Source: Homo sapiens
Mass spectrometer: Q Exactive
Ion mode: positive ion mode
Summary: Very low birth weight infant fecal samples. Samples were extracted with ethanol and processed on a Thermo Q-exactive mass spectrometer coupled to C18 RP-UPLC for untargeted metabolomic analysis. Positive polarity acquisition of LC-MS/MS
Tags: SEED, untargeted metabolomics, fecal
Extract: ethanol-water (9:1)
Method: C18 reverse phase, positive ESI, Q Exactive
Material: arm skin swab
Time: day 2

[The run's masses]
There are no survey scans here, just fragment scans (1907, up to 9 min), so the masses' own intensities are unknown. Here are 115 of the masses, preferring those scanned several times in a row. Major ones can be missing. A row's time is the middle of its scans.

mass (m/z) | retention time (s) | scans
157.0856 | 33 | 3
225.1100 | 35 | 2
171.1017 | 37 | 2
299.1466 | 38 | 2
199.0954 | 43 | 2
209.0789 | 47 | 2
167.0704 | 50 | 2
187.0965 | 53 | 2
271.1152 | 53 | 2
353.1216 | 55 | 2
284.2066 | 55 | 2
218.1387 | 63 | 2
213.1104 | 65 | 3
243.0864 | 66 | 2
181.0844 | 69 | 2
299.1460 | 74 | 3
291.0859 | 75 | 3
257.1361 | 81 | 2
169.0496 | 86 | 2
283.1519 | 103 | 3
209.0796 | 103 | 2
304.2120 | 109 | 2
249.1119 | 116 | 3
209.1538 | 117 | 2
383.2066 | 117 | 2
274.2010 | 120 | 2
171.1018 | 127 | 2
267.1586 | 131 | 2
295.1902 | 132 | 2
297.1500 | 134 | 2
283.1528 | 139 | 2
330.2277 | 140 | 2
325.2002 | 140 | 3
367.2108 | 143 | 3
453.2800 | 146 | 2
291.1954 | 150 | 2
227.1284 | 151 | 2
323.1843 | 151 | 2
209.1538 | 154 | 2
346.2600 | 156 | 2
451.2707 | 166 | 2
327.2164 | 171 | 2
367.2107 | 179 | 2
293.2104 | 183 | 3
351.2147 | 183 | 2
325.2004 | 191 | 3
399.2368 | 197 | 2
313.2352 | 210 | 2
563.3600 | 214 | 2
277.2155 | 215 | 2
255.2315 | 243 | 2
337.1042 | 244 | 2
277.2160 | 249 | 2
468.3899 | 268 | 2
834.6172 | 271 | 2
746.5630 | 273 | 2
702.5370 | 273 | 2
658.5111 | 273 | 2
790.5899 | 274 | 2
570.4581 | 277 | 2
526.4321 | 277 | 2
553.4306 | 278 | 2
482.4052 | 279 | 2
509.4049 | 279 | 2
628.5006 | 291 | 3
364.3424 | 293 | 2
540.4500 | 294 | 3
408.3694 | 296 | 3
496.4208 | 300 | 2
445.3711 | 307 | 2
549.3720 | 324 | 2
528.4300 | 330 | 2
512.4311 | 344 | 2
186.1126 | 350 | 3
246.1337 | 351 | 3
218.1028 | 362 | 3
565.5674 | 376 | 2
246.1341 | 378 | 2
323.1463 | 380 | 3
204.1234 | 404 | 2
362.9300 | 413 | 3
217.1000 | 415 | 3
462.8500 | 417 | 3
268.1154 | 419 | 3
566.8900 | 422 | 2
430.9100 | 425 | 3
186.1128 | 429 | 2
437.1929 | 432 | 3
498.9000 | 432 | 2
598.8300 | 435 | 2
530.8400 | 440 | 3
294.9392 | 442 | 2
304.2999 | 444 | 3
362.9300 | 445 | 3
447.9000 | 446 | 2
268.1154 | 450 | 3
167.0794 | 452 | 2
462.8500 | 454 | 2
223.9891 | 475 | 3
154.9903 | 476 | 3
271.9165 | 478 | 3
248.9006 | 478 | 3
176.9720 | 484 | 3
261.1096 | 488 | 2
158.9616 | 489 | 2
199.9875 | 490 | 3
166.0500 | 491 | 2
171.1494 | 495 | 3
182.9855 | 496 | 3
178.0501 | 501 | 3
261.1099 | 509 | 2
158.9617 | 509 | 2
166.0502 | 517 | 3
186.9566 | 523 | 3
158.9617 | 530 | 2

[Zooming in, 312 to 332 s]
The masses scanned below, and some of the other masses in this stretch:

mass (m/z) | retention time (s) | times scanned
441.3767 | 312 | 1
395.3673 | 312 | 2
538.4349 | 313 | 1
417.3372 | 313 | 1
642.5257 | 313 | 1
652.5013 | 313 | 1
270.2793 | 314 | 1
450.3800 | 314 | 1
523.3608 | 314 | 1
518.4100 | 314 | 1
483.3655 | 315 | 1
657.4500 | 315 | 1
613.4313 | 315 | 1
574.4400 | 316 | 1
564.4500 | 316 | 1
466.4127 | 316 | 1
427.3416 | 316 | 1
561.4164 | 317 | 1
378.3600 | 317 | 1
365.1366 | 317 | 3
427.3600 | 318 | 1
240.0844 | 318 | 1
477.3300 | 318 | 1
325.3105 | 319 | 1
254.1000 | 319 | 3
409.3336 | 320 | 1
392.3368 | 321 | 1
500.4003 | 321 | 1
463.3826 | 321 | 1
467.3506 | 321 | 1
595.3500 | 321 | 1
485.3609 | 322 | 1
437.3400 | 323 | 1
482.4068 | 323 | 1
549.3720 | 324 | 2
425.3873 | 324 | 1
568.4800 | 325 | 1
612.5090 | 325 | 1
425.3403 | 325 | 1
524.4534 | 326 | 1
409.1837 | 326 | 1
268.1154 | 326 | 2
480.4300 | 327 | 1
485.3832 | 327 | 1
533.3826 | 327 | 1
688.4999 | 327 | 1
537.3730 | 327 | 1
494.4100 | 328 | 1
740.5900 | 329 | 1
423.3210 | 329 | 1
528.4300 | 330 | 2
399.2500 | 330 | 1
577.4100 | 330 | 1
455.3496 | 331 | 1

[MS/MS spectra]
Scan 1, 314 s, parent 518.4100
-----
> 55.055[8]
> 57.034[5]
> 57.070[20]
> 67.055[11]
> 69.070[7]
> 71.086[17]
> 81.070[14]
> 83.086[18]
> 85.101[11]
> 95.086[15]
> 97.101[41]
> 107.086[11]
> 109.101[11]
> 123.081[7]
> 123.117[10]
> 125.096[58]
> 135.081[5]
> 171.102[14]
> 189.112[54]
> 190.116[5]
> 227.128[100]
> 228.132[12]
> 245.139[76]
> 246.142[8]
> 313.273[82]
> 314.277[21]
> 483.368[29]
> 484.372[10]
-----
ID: Ion formula probably C28H56NO7+.
Peak assignments: 483.368: C28H51O6+ (H2O + NH3 lost); 313.273: C19H37O3+; 245.139: C12H21O5+; 227.128: C12H19O4+; 189.112: C9H17O4+; 171.102: C9H15O3+; 135.081: C9H11O+; 123.117: C9H15+; 109.101: C8H13+; 107.086: C8H11+; 97.101: C7H13+; 95.086: C7H11+; 85.101: C6H13+; 83.086: C6H11+; 81.070: C6H9+; 71.086: C5H11+; 69.070: C5H9+; 67.055: C5H7+; 57.070: C4H9+; 57.034: C3H5O+; 55.055: C4H7+

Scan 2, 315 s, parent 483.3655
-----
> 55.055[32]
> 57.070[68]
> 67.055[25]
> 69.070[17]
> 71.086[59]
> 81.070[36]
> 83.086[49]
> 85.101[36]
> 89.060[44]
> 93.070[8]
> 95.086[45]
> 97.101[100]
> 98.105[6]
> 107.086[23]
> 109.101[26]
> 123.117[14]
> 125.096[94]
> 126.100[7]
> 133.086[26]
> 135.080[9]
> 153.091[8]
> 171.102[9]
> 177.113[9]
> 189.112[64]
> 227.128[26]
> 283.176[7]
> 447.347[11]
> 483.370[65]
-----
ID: Small ions: 171.102 C9H15O3+, 123.117 C9H15+, 109.101 C8H13+, 107.086 C8H11+, 97.101 C7H13+, 95.086 C7H11+, 93.070 C7H9+, 89.060 C4H9O2+, 85.101 C6H13+, 83.086 C6H11+, 81.070 C6H9+, 71.086 C5H11+, 69.070 C5H9+, 67.055 C5H7+, 57.070 C4H9+, 55.055 C4H7+. Commonly read as 89.060 (polyethylene glycol unit), though other structures fit. Tentative formulas, best first: C28H51O6+, score 0.32.

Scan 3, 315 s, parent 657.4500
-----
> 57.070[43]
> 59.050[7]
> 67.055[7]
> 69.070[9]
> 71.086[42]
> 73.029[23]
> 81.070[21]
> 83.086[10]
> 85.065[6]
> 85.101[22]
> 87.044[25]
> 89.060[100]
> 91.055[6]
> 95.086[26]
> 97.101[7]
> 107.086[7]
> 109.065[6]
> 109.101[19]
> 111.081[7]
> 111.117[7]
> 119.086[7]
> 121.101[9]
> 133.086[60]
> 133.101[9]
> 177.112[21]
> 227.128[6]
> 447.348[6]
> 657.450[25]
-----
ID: Likely formula C34H66O10 ([M+Na]+, ion C34H66NaO10+). Estimated probability 0.84. Likely class: Fatty Acyls. Another ion of the same compound would help confirm this.
Peak assignments: 657.450: C34H66NaO10+ precursor; 447.348: C26H48NaO4+; 227.128: C12H19O4+; 133.101: C10H13+; 119.086: C9H11+; 111.117: C8H15+; 111.081: C7H11O+; 109.101: C8H13+; 109.065: C7H9O+; 107.086: C8H11+; 97.101: C7H13+; 95.086: C7H11+; 91.055: C7H7+; 87.044: C4H7O2+; 85.101: C6H13+; 85.065: C5H9O+; 83.086: C6H11+; 81.070: C6H9+; 73.029: C3H5O2+; 71.086: C5H11+; 69.070: C5H9+; 67.055: C5H7+; 59.050: C3H7O+; 57.070: C4H9+

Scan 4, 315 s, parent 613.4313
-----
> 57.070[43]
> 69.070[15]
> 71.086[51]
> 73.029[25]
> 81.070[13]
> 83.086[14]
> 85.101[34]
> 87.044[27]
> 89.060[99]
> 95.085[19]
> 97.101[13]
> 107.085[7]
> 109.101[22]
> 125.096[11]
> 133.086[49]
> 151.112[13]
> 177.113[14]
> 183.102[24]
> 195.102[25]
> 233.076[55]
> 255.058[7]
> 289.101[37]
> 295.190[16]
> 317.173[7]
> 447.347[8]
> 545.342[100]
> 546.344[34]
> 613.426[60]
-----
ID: Small ions: 109.101 C8H13+, 107.085 C8H11+, 97.101 C7H13+, 95.085 C7H11+, 89.060 C4H9O2+, 87.044 C4H7O2+, 85.101 C6H13+, 83.086 C6H11+, 81.070 C6H9+, 73.029 C3H5O2+, 71.086 C5H11+, 69.070 C5H9+, 57.070 C4H9+. Commonly read as 89.060 (polyethylene glycol unit), though other structures fit.

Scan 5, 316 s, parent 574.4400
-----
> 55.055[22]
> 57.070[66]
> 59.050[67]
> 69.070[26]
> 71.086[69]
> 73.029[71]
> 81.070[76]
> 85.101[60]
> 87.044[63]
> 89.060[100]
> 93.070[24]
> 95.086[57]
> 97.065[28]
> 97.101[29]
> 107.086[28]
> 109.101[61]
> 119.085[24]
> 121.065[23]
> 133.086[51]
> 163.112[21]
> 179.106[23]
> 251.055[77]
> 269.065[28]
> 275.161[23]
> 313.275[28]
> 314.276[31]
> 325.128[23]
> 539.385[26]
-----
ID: Small ions: 119.085 C9H11+, 109.101 C8H13+, 107.086 C8H11+, 97.101 C7H13+, 97.065 C6H9O+, 95.086 C7H11+, 93.070 C7H9+, 89.060 C4H9O2+, 87.044 C4H7O2+, 85.101 C6H13+, 81.070 C6H9+, 73.029 C3H5O2+, 71.086 C5H11+, 69.070 C5H9+, 59.050 C3H7O+, 57.070 C4H9+, 55.055 C4H7+. Commonly read as 89.060 (polyethylene glycol unit), though other structures fit.

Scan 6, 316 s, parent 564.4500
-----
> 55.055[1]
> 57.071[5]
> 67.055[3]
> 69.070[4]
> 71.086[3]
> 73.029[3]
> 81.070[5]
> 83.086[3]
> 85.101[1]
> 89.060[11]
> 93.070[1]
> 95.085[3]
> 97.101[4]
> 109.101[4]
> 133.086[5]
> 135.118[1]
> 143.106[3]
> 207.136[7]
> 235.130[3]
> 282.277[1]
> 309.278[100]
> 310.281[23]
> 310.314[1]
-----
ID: [M+NH4]+ of C30H58O8; a weak lead is CCCCCCCCC=CCCCCCCCC(=O)OCCOCCOCCOCCOCCOCCO or something close to it. Estimated probability 0.68. Likely class: Fatty Acyls.
Peak assignments: 309.278: C20H37O2+; 81.070: C6H9+; 57.071: C4H9+

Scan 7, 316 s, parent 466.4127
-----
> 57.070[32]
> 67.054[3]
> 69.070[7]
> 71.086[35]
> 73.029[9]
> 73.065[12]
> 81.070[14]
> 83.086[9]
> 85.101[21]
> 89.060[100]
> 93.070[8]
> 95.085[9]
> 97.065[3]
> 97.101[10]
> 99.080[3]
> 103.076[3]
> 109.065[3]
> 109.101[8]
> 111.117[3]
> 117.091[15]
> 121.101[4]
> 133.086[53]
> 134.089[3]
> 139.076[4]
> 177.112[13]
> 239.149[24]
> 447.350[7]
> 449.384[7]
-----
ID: [M+NH4]+ of C25H52O6; a weak lead is CCCCCCCCCCCCCCCOCCOCCOCCOCCOCCO or something close to it. Estimated probability 0.54. Likely class: Organooxygen compounds.
Peak assignments: 449.384: C25H53O6+ (NH3 lost); 239.149: C10H23O6+; 117.091: C6H13O2+; 109.101: C8H13+; 97.101: C7H13+; 95.085: C7H11+; 93.070: C7H9+; 85.101: C6H13+; 83.086: C6H11+; 81.070: C6H9+; 73.065: C4H9O+; 73.029: C3H5O2+; 71.086: C5H11+; 69.070: C5H9+; 57.070: C4H9+

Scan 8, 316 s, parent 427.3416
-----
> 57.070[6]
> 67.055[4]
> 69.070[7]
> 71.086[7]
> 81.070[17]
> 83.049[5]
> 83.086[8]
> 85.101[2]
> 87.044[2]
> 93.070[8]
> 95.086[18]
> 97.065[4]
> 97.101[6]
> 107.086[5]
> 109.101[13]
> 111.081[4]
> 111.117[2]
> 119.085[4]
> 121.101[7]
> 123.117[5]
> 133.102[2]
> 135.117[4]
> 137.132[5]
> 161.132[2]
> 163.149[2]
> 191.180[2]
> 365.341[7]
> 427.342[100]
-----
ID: Ion formula probably C25H47O5+.
Peak assignments: 427.342: C25H47O5+ precursor; 365.341: C24H45O2+ (CH2O3 lost); 191.180: C14H23+; 163.149: C12H19+; 161.132: C12H17+; 137.132: C10H17+; 135.117: C10H15+; 133.102: C10H13+; 123.117: C9H15+; 119.085: C9H11+; 111.117: C8H15+; 111.081: C7H11O+; 109.101: C8H13+; 107.086: C8H11+; 97.101: C7H13+; 97.065: C6H9O+; 95.086: C7H11+; 93.070: C7H9+; 87.044: C4H7O2+; 85.101: C6H13+; 83.086: C6H11+; 83.049: C5H7O+; 81.070: C6H9+; 71.086: C5H11+; 69.070: C5H9+; 67.055: C5H7+; 57.070: C4H9+

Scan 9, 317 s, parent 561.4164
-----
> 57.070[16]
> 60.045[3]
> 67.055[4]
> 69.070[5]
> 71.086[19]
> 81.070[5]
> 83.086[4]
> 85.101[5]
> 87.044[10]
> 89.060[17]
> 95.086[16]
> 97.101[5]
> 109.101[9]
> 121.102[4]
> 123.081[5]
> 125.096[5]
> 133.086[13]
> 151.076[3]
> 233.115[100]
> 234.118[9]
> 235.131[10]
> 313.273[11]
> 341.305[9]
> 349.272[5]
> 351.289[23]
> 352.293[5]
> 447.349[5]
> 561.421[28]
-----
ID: Small ions: 109.101 C8H13+, 95.086 C7H11+, 89.060 C4H9O2+, 87.044 C4H7O2+, 85.101 C6H13+, 81.070 C6H9+, 71.086 C5H11+, 69.070 C5H9+, 57.070 C4H9+. Commonly read as 89.060 (polyethylene glycol unit), though other structures fit.

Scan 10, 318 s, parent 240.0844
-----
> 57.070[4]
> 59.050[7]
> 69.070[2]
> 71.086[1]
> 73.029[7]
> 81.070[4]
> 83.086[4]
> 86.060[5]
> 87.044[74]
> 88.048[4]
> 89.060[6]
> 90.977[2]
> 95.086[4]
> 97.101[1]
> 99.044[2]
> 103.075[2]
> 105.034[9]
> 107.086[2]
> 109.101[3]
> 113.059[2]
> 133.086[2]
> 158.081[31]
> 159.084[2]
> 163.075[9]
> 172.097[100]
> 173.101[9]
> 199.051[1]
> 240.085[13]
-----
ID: Ion formula probably C9H15NNaO5+. Another ion of the same compound would help confirm this. Estimated probability 0.73.
Peak assignments: 240.085: C9H15NNaO5+ precursor; 172.097: C8H14NO3+ (CHNaO2 lost); 158.081: C7H12NO3+ (C2H3NaO2 lost); 105.034: C7H5O+; 95.086: C7H11+ (C2H4NNaO5 lost); 89.060: C4H9O2+ (C5H6NNaO3 lost); 87.044: C4H7O2+ (C5H8NNaO3 lost); 86.060: C4H8NO+ (C5H7NaO4 lost); 83.086: C6H11+ (C3H4NNaO5 lost); 73.029: C3H5O2+ (C6H10NNaO3 lost); 59.050: C3H7O+ (C6H8NNaO4 lost); 57.070: C4H9+ (C5H6NNaO5 lost)

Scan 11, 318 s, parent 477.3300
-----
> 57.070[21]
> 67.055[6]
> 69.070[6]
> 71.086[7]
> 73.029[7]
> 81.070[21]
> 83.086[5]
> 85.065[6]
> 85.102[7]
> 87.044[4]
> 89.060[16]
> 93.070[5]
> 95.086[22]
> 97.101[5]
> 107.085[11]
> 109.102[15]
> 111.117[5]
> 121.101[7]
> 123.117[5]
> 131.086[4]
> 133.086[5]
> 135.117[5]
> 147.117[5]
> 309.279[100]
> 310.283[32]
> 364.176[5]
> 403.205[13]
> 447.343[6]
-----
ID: Small ions: 147.117 C11H15+, 109.102 C8H13+, 107.085 C8H11+, 95.086 C7H11+, 93.070 C7H9+, 89.060 C4H9O2+, 85.102 C6H13+, 81.070 C6H9+, 73.029 C3H5O2+, 71.086 C5H11+, 69.070 C5H9+, 67.055 C5H7+, 57.070 C4H9+. Commonly read as 89.060 (polyethylene glycol unit), though other structures fit.

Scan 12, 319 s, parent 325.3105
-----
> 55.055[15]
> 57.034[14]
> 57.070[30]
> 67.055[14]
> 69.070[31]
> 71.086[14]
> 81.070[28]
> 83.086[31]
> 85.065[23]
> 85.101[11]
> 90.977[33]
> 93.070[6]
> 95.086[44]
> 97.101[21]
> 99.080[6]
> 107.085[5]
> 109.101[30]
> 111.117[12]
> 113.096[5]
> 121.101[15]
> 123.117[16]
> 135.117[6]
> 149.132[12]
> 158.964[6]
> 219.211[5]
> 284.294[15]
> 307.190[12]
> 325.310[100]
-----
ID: Likely the lipid FA 21:1 (C21H40O2, [M+H]+). Estimated probability 0.79.
Peak assignments: 325.310: C21H41O2+ precursor; 149.132: C11H17+; 135.117: C10H15+; 123.117: C9H15+; 113.096: C7H13O+; 111.117: C8H15+; 109.101: C8H13+; 107.085: C8H11+; 99.080: C6H11O+; 97.101: C7H13+; 95.086: C7H11+; 93.070: C7H9+; 85.101: C6H13+; 85.065: C5H9O+; 83.086: C6H11+; 81.070: C6H9+; 71.086: C5H11+; 69.070: C5H9+; 67.055: C5H7+; 57.070: C4H9+; 57.034: C3H5O+; 55.055: C4H7+

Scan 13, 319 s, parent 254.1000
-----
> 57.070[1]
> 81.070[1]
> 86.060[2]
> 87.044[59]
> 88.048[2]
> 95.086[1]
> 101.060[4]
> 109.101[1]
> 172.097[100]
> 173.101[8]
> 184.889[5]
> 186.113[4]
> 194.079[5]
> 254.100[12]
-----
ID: Tentatively 2-[acetyl(2-acetyloxyethyl)amino]ethyl acetate, CC(=O)OCCN(CCOC(C)=O)C(C)=O (C10H17NO5, [M+Na]+). Estimated probability 0.65. Likely class: Carboxylic acids and derivatives.
Ranked candidates for C10H17NO5 [M+Na]+: 2-[acetyl(2-acetyloxyethyl)amino]ethyl acetate, CC(=O)OCCN(CCOC(C)=O)C(C)=O, p=0.65; not listed, p=0.35
Peak assignments: 254.100: C10H17NNaO5+ precursor; 194.079: C8H13NNaO3+ (C2H4O2 lost); 186.113: C9H16NO3+ (CHNaO2 lost); 172.097: C8H14NO3+ (C2H3NaO2 lost); 87.044: C4H7O2+ (C6H10NNaO3 lost)

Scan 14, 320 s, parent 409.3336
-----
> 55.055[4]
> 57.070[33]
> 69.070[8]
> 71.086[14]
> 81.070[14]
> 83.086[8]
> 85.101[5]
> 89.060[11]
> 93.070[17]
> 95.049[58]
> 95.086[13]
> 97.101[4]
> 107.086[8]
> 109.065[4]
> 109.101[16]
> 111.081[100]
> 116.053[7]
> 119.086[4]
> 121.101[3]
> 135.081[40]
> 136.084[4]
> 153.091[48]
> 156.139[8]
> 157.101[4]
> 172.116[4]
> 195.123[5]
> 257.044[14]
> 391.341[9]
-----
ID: Likely formula C25H44O4 ([M+H]+, ion C25H45O4+). Estimated probability 0.76.
Peak assignments: 153.091: C9H13O2+; 135.081: C9H11O+; 111.081: C7H11O+; 109.101: C8H13+; 107.086: C8H11+; 95.086: C7H11+; 95.049: C6H7O+; 93.070: C7H9+; 85.101: C6H13+; 83.086: C6H11+; 81.070: C6H9+; 71.086: C5H11+; 69.070: C5H9+; 57.070: C4H9+

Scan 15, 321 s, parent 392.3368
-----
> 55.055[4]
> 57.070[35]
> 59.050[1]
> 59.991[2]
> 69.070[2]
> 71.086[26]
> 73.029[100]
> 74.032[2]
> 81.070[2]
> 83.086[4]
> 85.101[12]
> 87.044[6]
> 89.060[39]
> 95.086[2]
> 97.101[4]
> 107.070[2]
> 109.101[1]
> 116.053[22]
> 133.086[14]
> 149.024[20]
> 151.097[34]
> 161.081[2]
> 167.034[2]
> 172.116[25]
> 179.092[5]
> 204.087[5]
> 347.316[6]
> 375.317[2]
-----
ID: Likely formula C21H42O5 ([M+NH4]+, ion C21H46NO5+). Estimated probability 0.76.
Ranked candidates for C21H42O5 [M+NH4]+: CCCCCCCCCCCCCCOCCOCCOCCOC=O (in silico), p=0.17; not listed, p=0.83
Peak assignments: 347.316: C20H43O4+ (CH3NO lost); 179.092: C7H15O5+; 151.097: C6H15O4+; 97.101: C7H13+; 87.044: C4H7O2+; 85.101: C6H13+; 83.086: C6H11+; 73.029: C3H5O2+; 71.086: C5H11+; 57.070: C4H9+

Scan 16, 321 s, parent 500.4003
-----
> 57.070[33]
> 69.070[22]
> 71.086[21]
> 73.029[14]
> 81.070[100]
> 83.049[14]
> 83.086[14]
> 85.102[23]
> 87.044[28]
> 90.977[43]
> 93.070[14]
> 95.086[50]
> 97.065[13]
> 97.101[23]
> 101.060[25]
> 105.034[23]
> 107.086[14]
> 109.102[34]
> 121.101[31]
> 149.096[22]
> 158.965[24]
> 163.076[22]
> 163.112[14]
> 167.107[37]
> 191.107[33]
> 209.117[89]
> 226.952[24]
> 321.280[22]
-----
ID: Small ions: 109.102 C8H13+, 107.086 C8H11+, 97.101 C7H13+, 95.086 C7H11+, 93.070 C7H9+, 87.044 C4H7O2+, 85.102 C6H13+, 83.086 C6H11+, 81.070 C6H9+, 73.029 C3H5O2+, 71.086 C5H11+, 69.070 C5H9+, 57.070 C4H9+.

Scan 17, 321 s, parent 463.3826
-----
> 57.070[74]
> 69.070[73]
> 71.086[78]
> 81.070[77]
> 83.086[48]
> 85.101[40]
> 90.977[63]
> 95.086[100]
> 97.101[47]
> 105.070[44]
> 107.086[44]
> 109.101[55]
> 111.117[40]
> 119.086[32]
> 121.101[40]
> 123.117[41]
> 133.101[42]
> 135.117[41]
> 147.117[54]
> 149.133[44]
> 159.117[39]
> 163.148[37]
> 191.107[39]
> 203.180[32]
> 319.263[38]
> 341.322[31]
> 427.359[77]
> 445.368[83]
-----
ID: Small ions: 163.148 C12H19+, 159.117 C12H15+, 149.133 C11H17+, 147.117 C11H15+, 135.117 C10H15+, 133.101 C10H13+, 123.117 C9H15+, 119.086 C9H11+, 111.117 C8H15+, 109.101 C8H13+, 107.086 C8H11+, 105.070 C8H9+, 97.101 C7H13+, 95.086 C7H11+, 85.101 C6H13+, 83.086 C6H11+, 81.070 C6H9+, 71.086 C5H11+, 69.070 C5H9+, 57.070 C4H9+.

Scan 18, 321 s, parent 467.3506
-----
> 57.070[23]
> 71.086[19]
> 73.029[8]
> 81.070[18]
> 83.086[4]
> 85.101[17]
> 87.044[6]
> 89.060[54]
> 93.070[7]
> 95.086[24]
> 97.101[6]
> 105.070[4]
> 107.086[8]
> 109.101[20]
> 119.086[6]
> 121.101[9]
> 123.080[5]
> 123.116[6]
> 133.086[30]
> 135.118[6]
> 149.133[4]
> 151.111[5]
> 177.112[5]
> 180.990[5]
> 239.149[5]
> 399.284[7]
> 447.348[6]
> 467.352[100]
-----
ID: Ion formula probably C29H48NaO3+. Another ion of the same compound would help confirm this. Estimated probability 0.59.
Peak assignments: 467.352: C29H48NaO3+ precursor; 151.111: C10H15O+; 149.133: C11H17+; 135.118: C10H15+; 123.116: C9H15+; 119.086: C9H11+; 109.101: C8H13+; 107.086: C8H11+; 105.070: C8H9+; 97.101: C7H13+; 95.086: C7H11+; 93.070: C7H9+; 87.044: C4H7O2+; 85.101: C6H13+; 83.086: C6H11+; 81.070: C6H9+; 73.029: C3H5O2+; 71.086: C5H11+; 57.070: C4H9+

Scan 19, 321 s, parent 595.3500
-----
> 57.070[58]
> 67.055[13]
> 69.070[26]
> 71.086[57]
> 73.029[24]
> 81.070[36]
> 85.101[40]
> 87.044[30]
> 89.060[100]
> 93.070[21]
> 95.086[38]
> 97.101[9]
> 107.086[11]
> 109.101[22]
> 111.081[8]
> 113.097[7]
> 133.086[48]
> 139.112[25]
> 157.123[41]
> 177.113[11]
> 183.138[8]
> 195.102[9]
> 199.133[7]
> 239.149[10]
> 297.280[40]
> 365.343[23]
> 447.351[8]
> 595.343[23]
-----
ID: Ion formula probably C33H52N2NaO4S+. Another ion of the same compound would help confirm this. Estimated probability 0.81.
Peak assignments: 365.343: C24H45O2+; 297.280: C19H37O2+; 199.133: C11H19O3+; 195.102: C11H15O3+; 183.138: C11H19O2+; 157.123: C9H17O2+; 139.112: C9H15O+; 113.097: C7H13O+; 111.081: C7H11O+; 109.101: C8H13+; 107.086: C8H11+; 97.101: C7H13+; 95.086: C7H11+; 93.070: C7H9+; 87.044: C4H7O2+; 85.101: C6H13+; 81.070: C6H9+; 73.029: C3H5O2+; 71.086: C5H11+; 69.070: C5H9+; 67.055: C5H7+; 57.070: C4H9+

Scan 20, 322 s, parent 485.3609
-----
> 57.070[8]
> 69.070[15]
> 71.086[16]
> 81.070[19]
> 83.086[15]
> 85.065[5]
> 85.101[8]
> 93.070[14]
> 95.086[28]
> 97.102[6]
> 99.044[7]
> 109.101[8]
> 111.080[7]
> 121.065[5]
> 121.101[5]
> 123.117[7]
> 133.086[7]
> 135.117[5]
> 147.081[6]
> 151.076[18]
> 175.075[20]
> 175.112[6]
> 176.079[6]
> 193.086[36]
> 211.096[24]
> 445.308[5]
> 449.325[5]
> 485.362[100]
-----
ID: Ion formula probably C31H49O4+. This scan alone may not settle the call. Estimated probability 0.79.
Peak assignments: 485.362: C31H49O4+ precursor; 211.096: C11H15O4+; 193.086: C11H13O3+; 175.112: C12H15O+; 175.075: C11H11O2+; 151.076: C9H11O2+; 147.081: C10H11O+; 135.117: C10H15+; 123.117: C9H15+; 121.065: C8H9O+; 111.080: C7H11O+; 109.101: C8H13+; 99.044: C5H7O2+; 97.102: C7H13+; 95.086: C7H11+; 93.070: C7H9+; 85.101: C6H13+; 85.065: C5H9O+; 83.086: C6H11+; 81.070: C6H9+; 71.086: C5H11+; 69.070: C5H9+; 57.070: C4H9+

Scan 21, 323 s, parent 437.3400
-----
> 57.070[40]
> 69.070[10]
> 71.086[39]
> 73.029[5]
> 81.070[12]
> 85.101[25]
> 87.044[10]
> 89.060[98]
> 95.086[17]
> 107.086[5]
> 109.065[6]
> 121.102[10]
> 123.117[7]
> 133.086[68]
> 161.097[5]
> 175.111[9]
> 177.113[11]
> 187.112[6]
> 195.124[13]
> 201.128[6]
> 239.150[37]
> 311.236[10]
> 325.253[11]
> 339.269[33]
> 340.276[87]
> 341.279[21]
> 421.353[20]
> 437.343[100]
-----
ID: Small ions: 123.117 C9H15+, 109.065 C7H9O+, 107.086 C8H11+, 95.086 C7H11+, 89.060 C4H9O2+, 87.044 C4H7O2+, 85.101 C6H13+, 81.070 C6H9+, 73.029 C3H5O2+, 71.086 C5H11+, 69.070 C5H9+, 57.070 C4H9+. Commonly read as 89.060 (polyethylene glycol unit), though other structures fit.

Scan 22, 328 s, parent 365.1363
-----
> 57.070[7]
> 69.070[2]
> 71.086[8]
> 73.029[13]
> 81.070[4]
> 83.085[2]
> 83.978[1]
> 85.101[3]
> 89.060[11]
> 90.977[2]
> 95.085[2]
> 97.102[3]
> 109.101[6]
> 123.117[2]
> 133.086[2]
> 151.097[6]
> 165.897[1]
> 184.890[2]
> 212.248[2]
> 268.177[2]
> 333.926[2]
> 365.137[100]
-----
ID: Small ions: 123.117 C9H15+, 109.101 C8H13+, 97.102 C7H13+, 95.085 C7H11+, 89.060 C4H9O2+, 85.101 C6H13+, 83.085 C6H11+, 81.070 C6H9+, 73.029 C3H5O2+, 71.086 C5H11+, 69.070 C5H9+, 57.070 C4H9+. Commonly read as 89.060 (polyethylene glycol unit), though other structures fit. Tentative formulas, best first: C20H22NaO5+, score 0.08.

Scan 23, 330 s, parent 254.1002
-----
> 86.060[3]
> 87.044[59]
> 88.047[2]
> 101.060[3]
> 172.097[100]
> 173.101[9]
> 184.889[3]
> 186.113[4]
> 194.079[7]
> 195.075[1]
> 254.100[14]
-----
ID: Tentatively 2-[acetyl(2-acetyloxyethyl)amino]ethyl acetate, CC(=O)OCCN(CCOC(C)=O)C(C)=O (C10H17NO5, [M+Na]+). Estimated probability 0.65. Likely class: Carboxylic acids and derivatives.
Ranked candidates for C10H17NO5 [M+Na]+: 2-[acetyl(2-acetyloxyethyl)amino]ethyl acetate, CC(=O)OCCN(CCOC(C)=O)C(C)=O, p=0.65; not listed, p=0.35
Peak assignments: 254.100: C10H17NNaO5+ precursor; 194.079: C8H13NNaO3+ (C2H4O2 lost); 186.113: C9H16NO3+ (CHNaO2 lost); 172.097: C8H14NO3+ (C2H3NaO2 lost); 87.044: C4H7O2+ (C6H10NNaO3 lost)

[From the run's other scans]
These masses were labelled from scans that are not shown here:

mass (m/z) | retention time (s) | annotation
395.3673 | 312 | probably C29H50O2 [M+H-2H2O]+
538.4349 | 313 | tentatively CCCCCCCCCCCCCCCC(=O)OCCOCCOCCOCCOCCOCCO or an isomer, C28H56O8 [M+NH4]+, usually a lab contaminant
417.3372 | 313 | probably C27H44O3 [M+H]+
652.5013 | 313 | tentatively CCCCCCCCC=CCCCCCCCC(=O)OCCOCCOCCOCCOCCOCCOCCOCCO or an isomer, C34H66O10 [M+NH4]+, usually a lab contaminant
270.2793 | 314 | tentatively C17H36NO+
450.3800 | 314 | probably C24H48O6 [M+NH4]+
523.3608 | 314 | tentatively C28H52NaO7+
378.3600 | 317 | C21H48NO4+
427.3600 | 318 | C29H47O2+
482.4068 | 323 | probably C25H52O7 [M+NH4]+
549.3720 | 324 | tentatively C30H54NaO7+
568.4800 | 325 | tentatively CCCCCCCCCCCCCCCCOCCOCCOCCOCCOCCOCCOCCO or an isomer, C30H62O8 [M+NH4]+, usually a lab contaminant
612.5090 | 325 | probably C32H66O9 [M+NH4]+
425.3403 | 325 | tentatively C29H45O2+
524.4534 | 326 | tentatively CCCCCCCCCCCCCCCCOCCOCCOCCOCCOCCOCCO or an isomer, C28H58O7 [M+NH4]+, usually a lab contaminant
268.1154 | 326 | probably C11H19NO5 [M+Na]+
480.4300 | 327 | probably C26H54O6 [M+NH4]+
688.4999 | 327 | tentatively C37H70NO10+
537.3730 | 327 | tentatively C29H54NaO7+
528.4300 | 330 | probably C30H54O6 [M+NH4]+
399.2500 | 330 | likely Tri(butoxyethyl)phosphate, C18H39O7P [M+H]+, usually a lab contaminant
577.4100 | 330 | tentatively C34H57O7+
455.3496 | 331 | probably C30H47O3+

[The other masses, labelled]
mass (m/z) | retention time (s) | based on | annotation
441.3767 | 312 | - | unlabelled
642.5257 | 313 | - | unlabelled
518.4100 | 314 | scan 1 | tentatively C28H56NO7+
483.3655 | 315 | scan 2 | unlabelled
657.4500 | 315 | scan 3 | probably C34H66O10 [M+Na]+
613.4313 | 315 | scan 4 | unlabelled
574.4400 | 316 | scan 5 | unlabelled
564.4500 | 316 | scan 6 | tentatively CCCCCCCCC=CCCCCCCCC(=O)OCCOCCOCCOCCOCCOCCO or an isomer, C30H58O8 [M+NH4]+, usually a lab contaminant
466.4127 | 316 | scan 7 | tentatively CCCCCCCCCCCCCCCOCCOCCOCCOCCOCCO or an isomer, C25H52O6 [M+NH4]+, usually a lab contaminant
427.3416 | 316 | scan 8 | tentatively C25H47O5+
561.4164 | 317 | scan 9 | unlabelled
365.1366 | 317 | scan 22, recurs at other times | unlabelled (perhaps background, or a peak's tail)
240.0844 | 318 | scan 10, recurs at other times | tentatively C9H15NNaO5+ (perhaps background, or a peak's tail)
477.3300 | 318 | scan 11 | unlabelled
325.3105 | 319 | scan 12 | likely FA 21:1, C21H40O2 [M+H]+
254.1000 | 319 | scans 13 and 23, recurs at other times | tentatively 2-[acetyl(2-acetyloxyethyl)amino]ethyl acetate, C10H17NO5 [M+Na]+, usually a lab contaminant (perhaps background, or a peak's tail)
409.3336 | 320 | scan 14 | probably C25H44O4 [M+H]+
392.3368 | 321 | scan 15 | probably C21H42O5 [M+NH4]+
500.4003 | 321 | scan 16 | unlabelled
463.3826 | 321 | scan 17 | unlabelled
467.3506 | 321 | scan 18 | tentatively C29H48NaO3+
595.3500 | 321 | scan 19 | tentatively C33H52N2NaO4S+
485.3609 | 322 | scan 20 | tentatively C31H49O4+
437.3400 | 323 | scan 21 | unlabelled
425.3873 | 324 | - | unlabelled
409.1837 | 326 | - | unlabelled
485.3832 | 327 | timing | probably [M+Na]+ of the molecule that gives 480.4300 (C26H54O6)
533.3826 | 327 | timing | probably [M+Na]+ of the molecule that gives 528.4300 (C30H54O6)
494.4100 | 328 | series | probably an ethoxylated polymer, in a series 44.026 Da apart in neutral mass
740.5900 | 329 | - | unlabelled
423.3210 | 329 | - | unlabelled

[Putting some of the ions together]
- At 327 s, 2 masses probably come from one molecule, C26H54O6: 480.4300 [M+NH4]+ and 485.3832 [M+Na]+.
- At 330 s, 2 masses probably come from one molecule, C30H54O6: 528.4300 [M+NH4]+ and 533.3826 [M+Na]+.